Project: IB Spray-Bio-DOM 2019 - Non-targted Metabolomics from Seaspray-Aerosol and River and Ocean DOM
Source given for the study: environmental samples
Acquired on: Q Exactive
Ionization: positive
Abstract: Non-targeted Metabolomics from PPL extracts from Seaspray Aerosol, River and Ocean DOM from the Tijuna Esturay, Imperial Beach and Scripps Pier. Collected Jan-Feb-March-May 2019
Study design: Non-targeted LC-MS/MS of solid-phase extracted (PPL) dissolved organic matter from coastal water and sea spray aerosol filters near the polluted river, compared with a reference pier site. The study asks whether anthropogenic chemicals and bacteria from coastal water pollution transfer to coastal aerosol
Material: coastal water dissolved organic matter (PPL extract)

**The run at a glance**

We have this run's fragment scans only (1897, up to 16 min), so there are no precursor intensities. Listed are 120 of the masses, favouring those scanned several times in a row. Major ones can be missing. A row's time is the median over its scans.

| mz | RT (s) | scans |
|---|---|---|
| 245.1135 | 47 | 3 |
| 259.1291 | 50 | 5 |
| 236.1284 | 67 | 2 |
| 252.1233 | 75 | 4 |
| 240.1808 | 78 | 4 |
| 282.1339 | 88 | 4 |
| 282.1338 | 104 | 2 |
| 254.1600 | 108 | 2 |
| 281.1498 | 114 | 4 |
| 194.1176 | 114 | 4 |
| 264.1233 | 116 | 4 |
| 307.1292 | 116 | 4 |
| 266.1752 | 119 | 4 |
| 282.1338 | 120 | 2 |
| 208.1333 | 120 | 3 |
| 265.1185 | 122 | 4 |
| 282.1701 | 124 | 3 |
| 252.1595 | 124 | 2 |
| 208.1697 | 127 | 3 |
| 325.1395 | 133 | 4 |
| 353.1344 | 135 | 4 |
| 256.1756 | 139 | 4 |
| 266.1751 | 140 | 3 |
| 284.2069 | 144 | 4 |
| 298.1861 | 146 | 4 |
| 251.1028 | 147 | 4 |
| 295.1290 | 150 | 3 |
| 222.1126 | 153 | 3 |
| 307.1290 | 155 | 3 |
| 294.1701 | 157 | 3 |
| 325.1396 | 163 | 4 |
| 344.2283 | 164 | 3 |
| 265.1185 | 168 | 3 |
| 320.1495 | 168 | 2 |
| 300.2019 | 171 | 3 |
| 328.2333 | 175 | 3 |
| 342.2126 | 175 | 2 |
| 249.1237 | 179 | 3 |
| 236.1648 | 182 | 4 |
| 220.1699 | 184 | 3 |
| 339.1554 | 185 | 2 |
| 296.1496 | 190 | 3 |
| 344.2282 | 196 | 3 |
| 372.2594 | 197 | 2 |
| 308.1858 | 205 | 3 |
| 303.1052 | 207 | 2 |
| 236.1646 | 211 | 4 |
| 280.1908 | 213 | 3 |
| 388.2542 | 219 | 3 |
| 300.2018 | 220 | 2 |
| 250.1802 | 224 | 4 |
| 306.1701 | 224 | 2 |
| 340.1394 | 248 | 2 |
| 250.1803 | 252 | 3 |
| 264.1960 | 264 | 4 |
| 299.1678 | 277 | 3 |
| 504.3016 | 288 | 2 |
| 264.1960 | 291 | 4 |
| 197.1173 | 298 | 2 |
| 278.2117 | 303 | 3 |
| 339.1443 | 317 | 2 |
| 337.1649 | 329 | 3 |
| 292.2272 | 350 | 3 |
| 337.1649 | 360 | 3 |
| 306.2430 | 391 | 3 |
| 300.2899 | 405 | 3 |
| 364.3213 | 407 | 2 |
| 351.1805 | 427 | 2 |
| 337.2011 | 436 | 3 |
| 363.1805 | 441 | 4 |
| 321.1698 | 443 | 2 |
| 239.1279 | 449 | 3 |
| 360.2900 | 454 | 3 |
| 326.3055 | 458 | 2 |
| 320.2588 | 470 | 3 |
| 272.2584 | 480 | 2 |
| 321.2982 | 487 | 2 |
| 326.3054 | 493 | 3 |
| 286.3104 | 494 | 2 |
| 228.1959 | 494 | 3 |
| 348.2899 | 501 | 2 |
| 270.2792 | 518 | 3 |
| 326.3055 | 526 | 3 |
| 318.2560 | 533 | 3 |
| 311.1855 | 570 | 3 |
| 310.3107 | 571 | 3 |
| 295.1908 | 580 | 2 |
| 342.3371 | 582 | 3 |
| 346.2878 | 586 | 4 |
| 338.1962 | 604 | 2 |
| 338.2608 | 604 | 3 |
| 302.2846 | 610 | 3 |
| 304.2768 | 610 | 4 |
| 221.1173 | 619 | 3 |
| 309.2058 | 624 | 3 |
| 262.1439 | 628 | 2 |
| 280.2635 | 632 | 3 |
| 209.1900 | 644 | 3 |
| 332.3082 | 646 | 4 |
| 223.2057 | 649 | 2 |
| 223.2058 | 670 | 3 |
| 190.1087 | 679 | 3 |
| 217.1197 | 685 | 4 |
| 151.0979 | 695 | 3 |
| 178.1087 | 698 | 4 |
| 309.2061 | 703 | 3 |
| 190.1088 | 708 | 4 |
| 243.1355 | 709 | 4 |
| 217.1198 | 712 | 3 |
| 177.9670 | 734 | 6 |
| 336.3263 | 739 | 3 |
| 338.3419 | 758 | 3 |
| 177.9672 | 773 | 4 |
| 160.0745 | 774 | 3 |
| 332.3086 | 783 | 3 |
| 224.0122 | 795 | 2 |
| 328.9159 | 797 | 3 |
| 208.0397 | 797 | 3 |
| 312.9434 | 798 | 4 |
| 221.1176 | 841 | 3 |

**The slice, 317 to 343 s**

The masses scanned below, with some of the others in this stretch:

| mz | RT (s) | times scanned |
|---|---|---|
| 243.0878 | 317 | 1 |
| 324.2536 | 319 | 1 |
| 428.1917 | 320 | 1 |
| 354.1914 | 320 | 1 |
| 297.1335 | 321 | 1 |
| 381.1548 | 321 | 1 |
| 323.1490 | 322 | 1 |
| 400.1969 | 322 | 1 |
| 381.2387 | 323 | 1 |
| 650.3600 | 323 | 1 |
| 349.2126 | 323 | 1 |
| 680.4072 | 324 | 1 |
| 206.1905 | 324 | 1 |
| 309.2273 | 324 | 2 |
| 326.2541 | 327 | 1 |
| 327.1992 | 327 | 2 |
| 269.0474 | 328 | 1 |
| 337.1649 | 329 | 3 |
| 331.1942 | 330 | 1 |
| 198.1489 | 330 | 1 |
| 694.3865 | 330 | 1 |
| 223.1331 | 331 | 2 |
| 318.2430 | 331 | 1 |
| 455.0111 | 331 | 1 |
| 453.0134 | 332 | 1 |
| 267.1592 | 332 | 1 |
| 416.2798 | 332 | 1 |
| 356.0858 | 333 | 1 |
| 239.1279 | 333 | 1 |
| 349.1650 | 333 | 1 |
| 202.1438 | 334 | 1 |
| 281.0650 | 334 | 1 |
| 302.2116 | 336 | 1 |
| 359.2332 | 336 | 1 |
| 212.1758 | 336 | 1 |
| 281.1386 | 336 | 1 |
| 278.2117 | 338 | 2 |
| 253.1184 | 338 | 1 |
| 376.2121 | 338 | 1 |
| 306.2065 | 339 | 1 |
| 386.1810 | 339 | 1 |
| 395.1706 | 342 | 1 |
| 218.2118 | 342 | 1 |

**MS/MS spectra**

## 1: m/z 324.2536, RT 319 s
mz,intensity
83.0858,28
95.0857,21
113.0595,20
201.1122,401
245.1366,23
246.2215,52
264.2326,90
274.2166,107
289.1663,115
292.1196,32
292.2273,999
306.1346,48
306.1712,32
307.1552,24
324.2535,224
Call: Tentative composition C19H34NO3+.
Peaks:
324.2535 C19H34NO3+ (precursor)
292.2273 C18H30NO2+ loss of CH4O
274.2166 C18H28NO+
264.2326 C17H30NO+ loss of C2H4O2
246.2215 C17H28N+ loss of C2H6O3

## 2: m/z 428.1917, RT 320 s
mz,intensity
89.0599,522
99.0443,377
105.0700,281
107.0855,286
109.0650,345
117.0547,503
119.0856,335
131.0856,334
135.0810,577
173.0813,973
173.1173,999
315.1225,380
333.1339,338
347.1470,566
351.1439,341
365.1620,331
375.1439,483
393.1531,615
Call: Tentative composition C20H30NO9+.
Peaks:
375.1439 C20H23O7+ loss of 2 H2O + NH3
351.1439 C18H23O7+ loss of C2H7NO2
333.1339 C18H21O6+
315.1225 C18H19O5+
173.1173 C9H17O3+
173.0813 C8H13O4+
135.0810 C9H11O+
131.0856 C10H11+
119.0856 C9H11+
117.0547 C5H9O3+
109.0650 C7H9O+
107.0855 C8H11+
105.0700 C8H9+
99.0443 C5H7O2+
89.0599 C4H9O2+

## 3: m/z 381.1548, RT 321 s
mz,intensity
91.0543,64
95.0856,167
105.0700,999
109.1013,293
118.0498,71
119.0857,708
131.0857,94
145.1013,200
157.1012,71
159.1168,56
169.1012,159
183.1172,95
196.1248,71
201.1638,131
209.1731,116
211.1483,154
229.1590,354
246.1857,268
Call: Ion C19H25O8+, likely [M+H]+ of C19H24O8; structure open.
Peaks:
229.1590 C16H21O+ loss of C3H4O7
211.1483 C16H19+ loss of C3H6O8
201.1638 C15H21+ loss of C4H4O8
183.1172 C14H15+ loss of C5H10O8
169.1012 C13H13+
159.1168 C12H15+
157.1012 C12H13+
145.1013 C11H13+
131.0857 C10H11+
119.0857 C9H11+
109.1013 C8H13+
105.0700 C8H9+
95.0856 C7H11+
91.0543 C7H7+

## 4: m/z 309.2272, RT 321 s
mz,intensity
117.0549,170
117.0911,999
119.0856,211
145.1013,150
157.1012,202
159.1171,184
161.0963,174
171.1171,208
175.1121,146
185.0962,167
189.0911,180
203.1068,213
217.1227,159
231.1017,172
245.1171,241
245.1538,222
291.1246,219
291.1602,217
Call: Ion C15H33O6+, likely [M+H]+ of C15H32O6; structure open.

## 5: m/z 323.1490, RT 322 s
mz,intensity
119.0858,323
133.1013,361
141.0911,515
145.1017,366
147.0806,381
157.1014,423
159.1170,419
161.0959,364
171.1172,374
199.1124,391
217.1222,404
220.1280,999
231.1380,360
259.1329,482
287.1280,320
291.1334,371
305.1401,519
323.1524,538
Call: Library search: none. No confident formula. Mass differences fit 2 H2O to 287.1280, CH2O2 + H2O to 259.1329, C6H10O5 to 161.0959. Low-mass fragments fit 171.1172 C13H15+, 161.0959 C11H13O+, 159.1170 C12H15+, 157.1014 C12H13+, 145.1017 C11H13+, 141.0911 C8H13O2+, 133.1013 C10H13+, 119.0858 C9H11+.

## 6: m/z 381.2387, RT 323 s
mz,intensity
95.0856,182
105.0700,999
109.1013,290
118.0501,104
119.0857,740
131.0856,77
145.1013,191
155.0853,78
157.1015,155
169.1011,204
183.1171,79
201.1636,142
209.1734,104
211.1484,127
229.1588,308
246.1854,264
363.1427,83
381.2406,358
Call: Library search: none. Tentative formulas, best first: C20H33N2O5+ 0.64. The first would be C20H32N2O5 as [M+H]+. Under C20H33N2O5+: assigned product ions: 246.1854 C16H24NO+, 229.1588 C16H21O+, 201.1636 C15H21+, 183.1171 C14H15+, 169.1011 C13H13+, 157.1015 C12H13+, 155.0853 C12H11+, 145.1013 C11H13+, 131.0856 C10H11+, 119.0857 C9H11+, 118.0501 C4H8NO3+, 109.1013 C8H13+, 105.0700 C8H9+, 95.0856 C7H11+.

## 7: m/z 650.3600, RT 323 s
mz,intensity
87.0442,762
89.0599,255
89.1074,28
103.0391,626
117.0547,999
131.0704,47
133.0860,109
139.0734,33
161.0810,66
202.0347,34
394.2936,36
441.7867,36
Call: Ion C27H56NO16+, likely [M+NH4]+ of C27H52O16; structure open.
Peaks:
161.0810 C7H13O4+
133.0860 C6H13O3+
131.0704 C6H11O3+
117.0547 C5H9O3+
103.0391 C4H7O3+
89.0599 C4H9O2+
87.0442 C4H7O2+

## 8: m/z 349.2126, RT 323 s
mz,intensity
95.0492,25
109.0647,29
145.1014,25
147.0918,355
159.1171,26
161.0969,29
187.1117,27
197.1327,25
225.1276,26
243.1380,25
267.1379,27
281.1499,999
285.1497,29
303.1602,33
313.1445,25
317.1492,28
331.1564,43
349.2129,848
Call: Tentative composition C19H29N2O4+.
Peaks:
349.2129 C19H29N2O4+ (precursor)
281.1499 C14H21N2O4+ loss of C5H8
147.0918 C9H11N2+

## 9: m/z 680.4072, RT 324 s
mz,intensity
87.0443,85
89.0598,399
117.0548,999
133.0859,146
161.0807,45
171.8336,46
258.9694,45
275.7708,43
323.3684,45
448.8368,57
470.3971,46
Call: [M+NH4]+ of C29H58O16; best candidate, uncertain: COC(=O)COCCOCCOCCOCCOCCOCCOCCOCCOCCOCCOCCOCCOCCO.
Possible structures for C29H58O16 [M+NH4]+ (probability):
COC(=O)COCCOCCOCCOCCOCCOCCOCCOCCOCCOCCOCCOCCOCCO (0.68)
O=C(O)CCOCCOCCOCCOCCOCCOCCOCCOCCOCCOCCOCCOCCOCCO (0.03)
something else (0.29)
Peaks:
323.3684 C23H47+
161.0807 C7H13O4+
133.0859 C6H13O3+
117.0548 C5H9O3+
89.0598 C4H9O2+
87.0443 C4H7O2+

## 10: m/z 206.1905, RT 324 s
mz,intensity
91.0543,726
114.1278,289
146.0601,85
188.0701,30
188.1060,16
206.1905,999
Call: Ion C14H24N+, likely [M+H]+ of C14H23N; structure open.
Possible structures for C14H23N [M+H]+ (probability):
N-benzylheptan-1-amine, CCCCCCCNCc1ccccc1 (0.10)
Phenylpropylaminopentane, CCCNC(CCC)Cc1ccccc1 (0.09)
N-benzyl-N,4-dimethylpentan-1-amine, CC(C)CCCN(C)Cc1ccccc1 (0.07)
something else (0.74)
Peaks:
206.1905 C14H24N+ (precursor)
114.1278 C7H16N+ loss of C7H8
91.0543 C7H7+ loss of C7H17N

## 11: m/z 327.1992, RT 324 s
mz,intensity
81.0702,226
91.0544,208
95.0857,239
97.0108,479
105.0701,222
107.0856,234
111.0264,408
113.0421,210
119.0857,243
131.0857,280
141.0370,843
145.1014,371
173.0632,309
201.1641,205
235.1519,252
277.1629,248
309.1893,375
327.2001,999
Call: Composition C18H31O3S+; not identified further.
Peaks:
327.2001 C18H31O3S+ (precursor)
309.1893 C18H29O2S+ loss of H2O
277.1629 C17H25OS+
235.1519 C15H23S+ loss of C3H8O3
201.1641 C15H21+
173.0632 C8H13O2S+ loss of C10H18O
145.1014 C11H13+
141.0370 C7H9OS+ loss of C11H22O2
131.0857 C10H11+
119.0857 C9H11+
113.0421 C6H9S+
111.0264 C6H7S+
107.0856 C8H11+
105.0701 C8H9+
97.0108 C5H5S+
95.0857 C7H11+
91.0544 C7H7+
81.0702 C6H9+

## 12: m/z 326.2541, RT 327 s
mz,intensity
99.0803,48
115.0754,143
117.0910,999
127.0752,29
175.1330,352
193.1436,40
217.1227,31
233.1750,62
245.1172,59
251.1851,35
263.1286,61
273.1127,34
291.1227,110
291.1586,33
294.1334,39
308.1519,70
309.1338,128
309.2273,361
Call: Elutes with scan 4, and together they fit one molecule, C15H32O6, as [M+H]+ there and [M+NH4]+ here. The ion is then C15H36NO6+.
Peaks:
309.2273 C15H33O6+ loss of NH3
233.1750 C12H25O4+
193.1436 C9H21O4+ loss of C6H15NO2
175.1330 C9H19O3+
117.0910 C6H13O2+
115.0754 C6H11O2+
99.0803 C6H11O+

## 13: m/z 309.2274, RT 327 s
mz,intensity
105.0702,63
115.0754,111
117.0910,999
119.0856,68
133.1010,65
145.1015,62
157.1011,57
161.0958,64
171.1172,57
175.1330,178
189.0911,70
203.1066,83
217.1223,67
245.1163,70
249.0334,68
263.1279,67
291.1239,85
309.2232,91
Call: Ion C15H33O6+, likely [M+H]+ of C15H32O6; structure open.
Peaks:
175.1330 C9H19O3+ loss of C6H14O3
161.0958 C11H13O+
157.1011 C12H13+
145.1015 C11H13+
133.1010 C10H13+
119.0856 C9H11+
117.0910 C6H13O2+ loss of C9H20O4
115.0754 C6H11O2+
105.0702 C8H9+

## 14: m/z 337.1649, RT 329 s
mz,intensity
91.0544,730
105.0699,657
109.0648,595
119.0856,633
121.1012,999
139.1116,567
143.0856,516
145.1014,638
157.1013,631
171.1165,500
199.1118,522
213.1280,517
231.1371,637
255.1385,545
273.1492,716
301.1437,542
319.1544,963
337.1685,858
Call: Ion C18H25O6+, likely [M+H]+ of C18H24O6; structure open.
Possible structures for C18H24O6 [M+H]+ (probability):
Dihydrotetrodecamycin, CC1OC(=O)C2=C1OC1C(O)C3(O)CCCCC3C(C)(C2=O)C1C (0.14)
CC1C2OC(=O)C3C(=O)C(C)(O)OC2C2CCCCC2C1(C)C3=O (0.03)
something else (0.83)
Peaks:
337.1685 C18H25O6+ (precursor)
319.1544 C18H23O5+ loss of H2O
301.1437 C18H21O4+ loss of 2 H2O
273.1492 C17H21O3+ loss of CH2O2 + H2O
255.1385 C17H19O2+
231.1371 C15H19O2+ loss of C3H6O4
213.1280 C15H17O+ loss of C3H8O5
199.1118 C14H15O+ loss of C4H10O5
171.1165 C13H15+ loss of C5H10O6
157.1013 C12H13+ loss of C6H12O6
145.1014 C11H13+ loss of C7H12O6
143.0856 C11H11+ loss of C7H14O6
139.1116 C9H15O+ loss of C9H10O5
121.1012 C9H13+
119.0856 C9H11+
109.0648 C7H9O+
105.0699 C8H9+
91.0544 C7H7+

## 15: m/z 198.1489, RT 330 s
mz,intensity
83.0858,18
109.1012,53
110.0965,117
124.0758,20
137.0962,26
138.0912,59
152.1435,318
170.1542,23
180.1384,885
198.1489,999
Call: Composition C11H20NO2+; not identified further.
Peaks:
198.1489 C11H20NO2+ (precursor)
180.1384 C11H18NO+ loss of H2O
152.1435 C10H18N+ loss of CH2O2
138.0912 C8H12NO+ loss of C3H8O
110.0965 C7H12N+ loss of C4H8O2
109.1012 C8H13+ loss of C3H7NO2

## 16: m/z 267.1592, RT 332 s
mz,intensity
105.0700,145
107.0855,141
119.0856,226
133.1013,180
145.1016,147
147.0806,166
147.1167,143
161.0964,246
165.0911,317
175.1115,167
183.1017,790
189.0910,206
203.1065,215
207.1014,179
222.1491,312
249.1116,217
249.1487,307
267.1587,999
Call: Composition C15H23O4+; not identified further.
Peaks:
267.1587 C15H23O4+ (precursor)
249.1487 C15H21O3+ loss of H2O
207.1014 C12H15O3+ loss of C3H8O
203.1065 C13H15O2+
189.0910 C12H13O2+
183.1017 C10H15O3+ loss of C5H8O
175.1115 C12H15O+ loss of C3H8O3
165.0911 C10H13O2+ loss of C5H10O2
161.0964 C11H13O+ loss of C4H10O3
147.1167 C11H15+ loss of C4H8O4
147.0806 C10H11O+ loss of C5H12O3
145.1016 C11H13+ loss of C4H10O4
133.1013 C10H13+ loss of C5H10O4
119.0856 C9H11+ loss of C6H12O4
107.0855 C8H11+ loss of C7H12O4
105.0700 C8H9+ loss of C7H14O4

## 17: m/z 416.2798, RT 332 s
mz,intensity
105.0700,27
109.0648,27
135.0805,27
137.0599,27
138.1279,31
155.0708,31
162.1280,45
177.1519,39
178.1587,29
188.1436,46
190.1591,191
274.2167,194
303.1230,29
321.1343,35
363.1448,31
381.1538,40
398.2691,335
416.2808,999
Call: Ion C25H38NO4+, likely [M+H]+ of C25H37NO4; structure open.
Possible structures for C25H37NO4 [M+H]+ (probability):
Phomacin C, CC1=CC2C=C(C)C(C)C3C(CC(C)C)NC(=O)C23C(=O)C=CC(O)CC(CO)C1 (0.09)
Cytochrysin B, CC1=CC2C=C(C)C(C)C3C(CC(C)C)NC(=O)C23OC(=O)C=CC(O)CC(C)C1 (0.04)
something else (0.87)
Peaks:
416.2808 C25H38NO4+ (precursor)
398.2691 C25H36NO3+ loss of H2O
274.2167 C18H28NO+ loss of C7H10O3
190.1591 C13H20N+
188.1436 C13H18N+
178.1587 C12H20N+
177.1519 C12H19N+•
162.1280 C11H16N+
155.0708 C8H11O3+
138.1279 C9H16N+
137.0599 C8H9O2+
135.0805 C9H11O+
109.0648 C7H9O+
105.0700 C8H9+

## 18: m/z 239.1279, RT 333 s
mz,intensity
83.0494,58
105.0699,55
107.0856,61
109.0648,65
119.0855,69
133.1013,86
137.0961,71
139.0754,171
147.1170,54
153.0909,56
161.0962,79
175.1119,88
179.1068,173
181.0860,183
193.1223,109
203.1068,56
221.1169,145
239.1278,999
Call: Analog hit: artemisinin | CC1CCC2C(C)C(=O)OC3OC4(C)CCC1C32OO4 | [M+H-H2O]+ | delta -26.0157 | -C2H2. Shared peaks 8, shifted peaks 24. Ion formula C13H19O4+. Treat the relationship as a lead only.
Peaks:
239.1278 C13H19O4+ (precursor)
221.1169 C13H17O3+ loss of H2O
203.1068 C13H15O2+ loss of 2 H2O
193.1223 C12H17O2+ loss of CH2O2
181.0860 C10H13O3+ loss of C3H6O
179.1068 C11H15O2+ loss of C2H4O2
175.1119 C12H15O+ loss of CH2O2 + H2O
161.0962 C11H13O+ loss of C2H6O3
153.0909 C9H13O2+ loss of C4H6O2
147.1170 C11H15+ loss of C2H4O4
139.0754 C8H11O2+ loss of C5H8O2
137.0961 C9H13O+ loss of C4H6O3
133.1013 C10H13+ loss of C3H6O4
119.0855 C9H11+ loss of C4H8O4
109.0648 C7H9O+ loss of C6H10O3
107.0856 C8H11+ loss of C5H8O4
105.0699 C8H9+ loss of C5H10O4
83.0494 C5H7O+ loss of C8H12O3

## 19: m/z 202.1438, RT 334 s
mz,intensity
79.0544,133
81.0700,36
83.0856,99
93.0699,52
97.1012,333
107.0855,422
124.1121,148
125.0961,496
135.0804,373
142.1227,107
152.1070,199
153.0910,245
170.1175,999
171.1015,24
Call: Composition C10H20NO3+; not identified further.
Peaks:
170.1175 C9H16NO2+ loss of CH4O
153.0910 C9H13O2+
152.1070 C9H14NO+
142.1227 C8H16NO+ loss of C2H4O2
135.0804 C9H11O+
125.0961 C8H13O+ loss of C2H7NO2
124.1121 C8H14N+ loss of C2H6O3
107.0855 C8H11+
97.1012 C7H13+ loss of C3H7NO3
93.0699 C7H9+
83.0856 C6H11+ loss of C4H9NO3
79.0544 C6H7+

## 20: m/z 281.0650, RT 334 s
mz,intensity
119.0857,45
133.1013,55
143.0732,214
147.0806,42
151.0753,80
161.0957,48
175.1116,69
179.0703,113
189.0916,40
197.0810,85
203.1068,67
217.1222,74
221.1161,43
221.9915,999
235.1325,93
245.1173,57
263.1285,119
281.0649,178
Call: Composition C13H18BrN2+; not identified further.
Possible structures for C13H18BrN2 [M]+ (probability):
2-(5-bromo-1H-indol-3-yl)ethyl-trimethylazanium, C[N+](C)(C)CCc1c[nH]c2ccc(Br)cc12 (0.07)
C[N+](C)(C)CCc1c[nH]c2cc(Br)ccc12 (in silico) (0.06)
something else (0.87)
Peaks:
281.0649 C13H18BrN2+ (precursor)
221.9915 C10H9BrN+ loss of C3H9N
143.0732 C10H9N+•
133.1013 C10H13+ loss of C3H5BrN2
119.0857 C9H11+ loss of C4H7BrN2

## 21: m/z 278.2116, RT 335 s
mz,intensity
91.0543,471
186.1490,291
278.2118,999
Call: Ion C17H28NO2+, likely [M]+ of C17H28NO2; structure open.
Possible structures (probability):
C[N+](C)(CCCCCCCC(=O)O)Cc1ccccc1 as [M]+ (in silico) (0.18)
10-(benzylamino)decanoic acid, O=C(O)CCCCCCCCCNCc1ccccc1 as [M+H]+ (0.04)
something else (0.78)
Peaks:
278.2118 C17H28NO2+ (precursor)
186.1490 C10H20NO2+ loss of C7H8
91.0543 C7H7+ loss of C10H21NO2

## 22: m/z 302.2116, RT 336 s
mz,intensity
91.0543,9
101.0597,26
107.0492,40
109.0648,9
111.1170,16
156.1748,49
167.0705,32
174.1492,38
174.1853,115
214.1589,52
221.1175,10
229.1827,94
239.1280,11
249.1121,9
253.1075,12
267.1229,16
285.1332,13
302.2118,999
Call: Composition C19H28NO2+; not identified further.
Peaks:
302.2118 C19H28NO2+ (precursor)
229.1827 C16H23N+•
214.1589 C15H20N+ loss of C4H8O2
174.1492 C9H20NO2+ loss of C10H8
156.1748 C10H22N+ loss of C9H6O2
111.1170 C8H15+ loss of C11H13NO2
109.0648 C7H9O+ loss of C12H19NO
107.0492 C7H7O+ loss of C12H21NO
101.0597 C5H9O2+
91.0543 C7H7+

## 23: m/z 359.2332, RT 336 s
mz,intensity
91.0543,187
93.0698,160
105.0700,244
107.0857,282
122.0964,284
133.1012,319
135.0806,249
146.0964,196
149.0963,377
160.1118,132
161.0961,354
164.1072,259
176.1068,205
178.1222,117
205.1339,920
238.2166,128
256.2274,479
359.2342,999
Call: Ion C21H31N2O3+, likely [M+H]+ of C21H30N2O3; structure open.
Peaks:
359.2342 C21H31N2O3+ (precursor)
238.2166 C15H28NO+ loss of C6H3NO2
205.1339 C12H17N2O+ loss of C9H14O2
178.1222 C11H16NO+ loss of C10H15NO2
176.1068 C11H14NO+ loss of C10H17NO2
164.1072 C10H14NO+ loss of C11H17NO2
161.0961 C11H13O+ loss of C10H18N2O2
160.1118 C11H14N+ loss of C10H17NO3
149.0963 C10H13O+
146.0964 C10H12N+
135.0806 C9H11O+
133.1012 C10H13+
122.0964 C8H12N+
107.0857 C8H11+
105.0700 C8H9+
93.0698 C7H9+
91.0543 C7H7+

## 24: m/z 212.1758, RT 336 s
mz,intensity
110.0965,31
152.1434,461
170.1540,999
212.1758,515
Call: Ion C11H22N3O+, likely [M+H]+ of C11H21N3O; structure open.
Peaks:
212.1758 C11H22N3O+ (precursor)
170.1540 C10H20NO+ loss of CH2N2
152.1434 C10H18N+ loss of CH4N2O

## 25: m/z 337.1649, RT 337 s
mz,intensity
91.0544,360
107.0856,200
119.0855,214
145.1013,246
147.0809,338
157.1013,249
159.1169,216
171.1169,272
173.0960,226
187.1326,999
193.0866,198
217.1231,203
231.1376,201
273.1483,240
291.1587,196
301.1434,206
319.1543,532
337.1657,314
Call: Ion C18H25O6+, likely [M+H]+ of C18H24O6; structure open.
Peaks:
337.1657 C18H25O6+ (precursor)
319.1543 C18H23O5+ loss of H2O
301.1434 C18H21O4+ loss of 2 H2O
291.1587 C17H23O4+ loss of CH2O2
273.1483 C17H21O3+ loss of CH2O2 + H2O
231.1376 C15H19O2+ loss of C3H6O4
217.1231 C14H17O2+ loss of C4H8O4
193.0866 C11H13O3+ loss of C7H12O3
187.1326 C10H19O3+ loss of C8H6O3
173.0960 C12H13O+ loss of C6H12O5
171.1169 C13H15+ loss of C5H10O6
159.1169 C12H15+ loss of C6H10O6
157.1013 C12H13+ loss of C6H12O6
147.0809 C10H11O+ loss of C8H14O5
145.1013 C11H13+ loss of C7H12O6
119.0855 C9H11+
107.0856 C8H11+
91.0544 C7H7+

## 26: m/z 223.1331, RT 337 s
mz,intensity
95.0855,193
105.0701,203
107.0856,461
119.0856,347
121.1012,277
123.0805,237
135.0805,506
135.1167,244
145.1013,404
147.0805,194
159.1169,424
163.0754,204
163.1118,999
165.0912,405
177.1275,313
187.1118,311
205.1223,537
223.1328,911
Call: Composition C13H19O3+; not identified further.
Peaks:
223.1328 C13H19O3+ (precursor)
205.1223 C13H17O2+ loss of H2O
187.1118 C13H15O+ loss of 2 H2O
177.1275 C12H17O+ loss of CH2O2
165.0912 C10H13O2+ loss of C3H6O
163.1118 C11H15O+ loss of C2H4O2
163.0754 C10H11O2+ loss of C3H8O
159.1169 C12H15+ loss of CH2O2 + H2O
147.0805 C10H11O+ loss of C3H8O2
145.1013 C11H13+ loss of C2H6O3
135.1167 C10H15+ loss of C3H4O3
135.0805 C9H11O+ loss of C4H8O2
123.0805 C8H11O+ loss of C5H8O2
121.1012 C9H13+ loss of C4H6O3
119.0856 C9H11+ loss of C4H8O3
107.0856 C8H11+ loss of C5H8O3
105.0701 C8H9+ loss of C5H10O3
95.0855 C7H11+ loss of C6H8O3

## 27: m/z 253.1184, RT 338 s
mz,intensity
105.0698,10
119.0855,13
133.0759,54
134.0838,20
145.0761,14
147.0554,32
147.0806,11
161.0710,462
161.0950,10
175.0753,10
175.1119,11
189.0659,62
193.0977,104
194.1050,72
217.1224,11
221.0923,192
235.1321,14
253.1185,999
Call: Ion C12H17N2O4+, likely [M+H]+ of C12H16N2O4; structure open.
Possible structures for C12H16N2O4 [M+H]+ (probability):
methyl 3-[5-(3-methoxy-3-oxopropyl)pyrazin-2-yl]propanoate, COC(=O)CCc1cnc(CCC(=O)OC)cn1 (0.11)
something else (0.89)
Peaks:
253.1185 C12H17N2O4+ (precursor)
221.0923 C11H13N2O3+ loss of CH4O
194.1050 C10H14N2O2+•
193.0977 C10H13N2O2+ loss of C2H4O2
189.0659 C10H9N2O2+
161.0710 C9H9N2O+ loss of C3H8O3
147.0554 C8H7N2O+ loss of C4H10O3
133.0759 C8H9N2+ loss of C4H8O4

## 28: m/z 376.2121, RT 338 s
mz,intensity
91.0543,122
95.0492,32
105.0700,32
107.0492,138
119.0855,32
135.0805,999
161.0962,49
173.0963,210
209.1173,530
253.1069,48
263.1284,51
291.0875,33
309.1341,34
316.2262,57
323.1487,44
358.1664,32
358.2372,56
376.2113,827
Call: Formula C21H26O5, ion [M+NH4]+. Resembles Bisphenol A (2,3-dihydroxypropyl) glycidyl ether (c1cc(C(C)(C)c2ccc(OCC3CO3)cc2)ccc1OCC(O)CO) but not peak for peak; possibly an isomer.
Peaks:
376.2113 C21H30NO5+ (precursor)
209.1173 C12H17O3+ loss of C9H13NO2
173.0963 C12H13O+
161.0962 C11H13O+
135.0805 C9H11O+
107.0492 C7H7O+
105.0700 C8H9+
95.0492 C6H7O+
91.0543 C7H7+

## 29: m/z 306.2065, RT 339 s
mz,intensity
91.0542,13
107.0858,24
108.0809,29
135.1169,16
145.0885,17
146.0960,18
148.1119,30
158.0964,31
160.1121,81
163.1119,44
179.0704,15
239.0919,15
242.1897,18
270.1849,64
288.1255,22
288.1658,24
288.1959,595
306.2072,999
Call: Ion C18H28NO3+, likely [M+H]+ of C18H27NO3; structure open.
Peaks:
306.2072 C18H28NO3+ (precursor)
288.1959 C18H26NO2+ loss of H2O
270.1849 C18H24NO+ loss of 2 H2O
163.1119 C11H15O+ loss of C7H13NO2
160.1121 C11H14N+ loss of C7H14O3
158.0964 C11H12N+ loss of C7H16O3
148.1119 C10H14N+ loss of C8H14O3
108.0809 C7H10N+ loss of C11H18O3
107.0858 C8H11+ loss of C10H17NO3

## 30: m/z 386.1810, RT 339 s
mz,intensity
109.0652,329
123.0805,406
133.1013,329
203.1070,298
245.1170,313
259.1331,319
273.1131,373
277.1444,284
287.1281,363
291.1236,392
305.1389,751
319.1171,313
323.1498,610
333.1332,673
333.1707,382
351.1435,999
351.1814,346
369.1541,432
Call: Ion C18H28NO8+, likely [M+NH4]+ of C18H24O8; structure open.
Peaks:
369.1541 C18H25O8+ loss of NH3
351.1435 C18H23O7+ loss of H2O + NH3
333.1332 C18H21O6+ loss of 2 H2O + NH3
323.1498 C17H23O6+ loss of CH5NO2
319.1171 C17H19O6+
305.1389 C17H21O5+
291.1236 C16H19O5+
287.1281 C17H19O4+
277.1444 C16H21O4+ loss of C2H7NO4
273.1131 C16H17O4+
259.1331 C16H19O3+
245.1170 C15H17O3+
203.1070 C13H15O2+ loss of C5H13NO6
133.1013 C10H13+
123.0805 C8H11O+
109.0652 C7H9O+

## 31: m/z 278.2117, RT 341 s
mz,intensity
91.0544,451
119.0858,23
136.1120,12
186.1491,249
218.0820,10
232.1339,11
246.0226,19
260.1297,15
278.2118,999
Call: Composition C17H28NO2+; not identified further.
Possible structures (probability):
C[N+](C)(CCCCCCCC(=O)O)Cc1ccccc1 as [M]+ (in silico) (0.11)
10-(benzylamino)decanoic acid, O=C(O)CCCCCCCCCNCc1ccccc1 as [M+H]+ (0.05)
something else (0.84)
Peaks:
278.2118 C17H28NO2+ (precursor)
186.1491 C10H20NO2+ loss of C7H8
119.0858 C9H11+ loss of C8H17NO2
91.0544 C7H7+ loss of C10H21NO2

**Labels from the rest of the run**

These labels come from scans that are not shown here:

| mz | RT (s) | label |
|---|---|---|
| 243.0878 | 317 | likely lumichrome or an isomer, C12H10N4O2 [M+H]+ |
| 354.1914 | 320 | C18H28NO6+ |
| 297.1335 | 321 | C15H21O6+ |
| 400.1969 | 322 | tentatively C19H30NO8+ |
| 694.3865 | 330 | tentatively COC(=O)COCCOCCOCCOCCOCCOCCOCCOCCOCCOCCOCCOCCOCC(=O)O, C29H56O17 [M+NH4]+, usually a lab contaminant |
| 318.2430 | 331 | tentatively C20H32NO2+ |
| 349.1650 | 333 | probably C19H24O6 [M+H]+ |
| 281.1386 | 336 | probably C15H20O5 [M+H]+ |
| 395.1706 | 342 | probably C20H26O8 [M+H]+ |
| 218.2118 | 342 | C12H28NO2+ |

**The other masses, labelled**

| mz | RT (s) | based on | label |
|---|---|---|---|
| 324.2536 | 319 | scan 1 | tentatively C19H34NO3+ |
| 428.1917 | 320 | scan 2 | tentatively C20H30NO9+ |
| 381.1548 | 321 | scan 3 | probably C19H24O8 [M+H]+ |
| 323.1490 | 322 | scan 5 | unknown |
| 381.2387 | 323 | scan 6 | unknown |
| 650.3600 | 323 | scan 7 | probably C27H52O16 [M+NH4]+ |
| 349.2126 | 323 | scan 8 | tentatively C19H29N2O4+ |
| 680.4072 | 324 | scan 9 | tentatively COC(=O)COCCOCCOCCOCCOCCOCCOCCOCCOCCOCCOCCOCCOCCO, C29H58O16 [M+NH4]+, usually a lab contaminant |
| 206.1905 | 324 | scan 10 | probably C14H23N [M+H]+ |
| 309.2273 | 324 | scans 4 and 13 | probably C15H32O6 [M+H]+ |
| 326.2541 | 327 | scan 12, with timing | probably [M+NH4]+ of the molecule that gives 309.2273 (C15H32O6) |
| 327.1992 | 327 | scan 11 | C18H31O3S+ |
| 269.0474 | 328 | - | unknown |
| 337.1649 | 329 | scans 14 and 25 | probably C18H24O6 [M+H]+ |
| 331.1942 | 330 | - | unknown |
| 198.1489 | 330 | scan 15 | C11H20NO2+ |
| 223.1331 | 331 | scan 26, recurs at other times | C13H19O3+ (perhaps background, or a peak's tail) |
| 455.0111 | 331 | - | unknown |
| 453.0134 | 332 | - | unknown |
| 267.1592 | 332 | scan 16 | C15H23O4+ |
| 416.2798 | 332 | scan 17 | probably C25H37NO4 [M+H]+ |
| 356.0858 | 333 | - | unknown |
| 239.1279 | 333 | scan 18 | C13H19O4+ |
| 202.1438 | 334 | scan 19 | C10H20NO3+ |
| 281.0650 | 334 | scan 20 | C13H18BrN2+ |
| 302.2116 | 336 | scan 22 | C19H28NO2+ |
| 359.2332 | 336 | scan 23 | probably C21H30N2O3 [M+H]+ |
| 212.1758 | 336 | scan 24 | probably C11H21N3O [M+H]+ |
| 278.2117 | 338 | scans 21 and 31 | probably C17H28NO2 [M]+ |
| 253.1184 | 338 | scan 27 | probably C12H16N2O4 [M+H]+ |
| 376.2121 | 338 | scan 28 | tentatively Bisphenol A (2,3-dihydroxypropyl) glycidyl ether or an isomer, C21H26O5 [M+NH4]+, usually a lab contaminant |
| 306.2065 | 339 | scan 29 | probably C18H27NO3 [M+H]+ |
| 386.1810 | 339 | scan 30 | probably C18H24O8 [M+NH4]+ |

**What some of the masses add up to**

- At 324 s, 2 masses probably come from one molecule, C15H32O6: 309.2273 [M+H]+ and 326.2541 [M+NH4]+.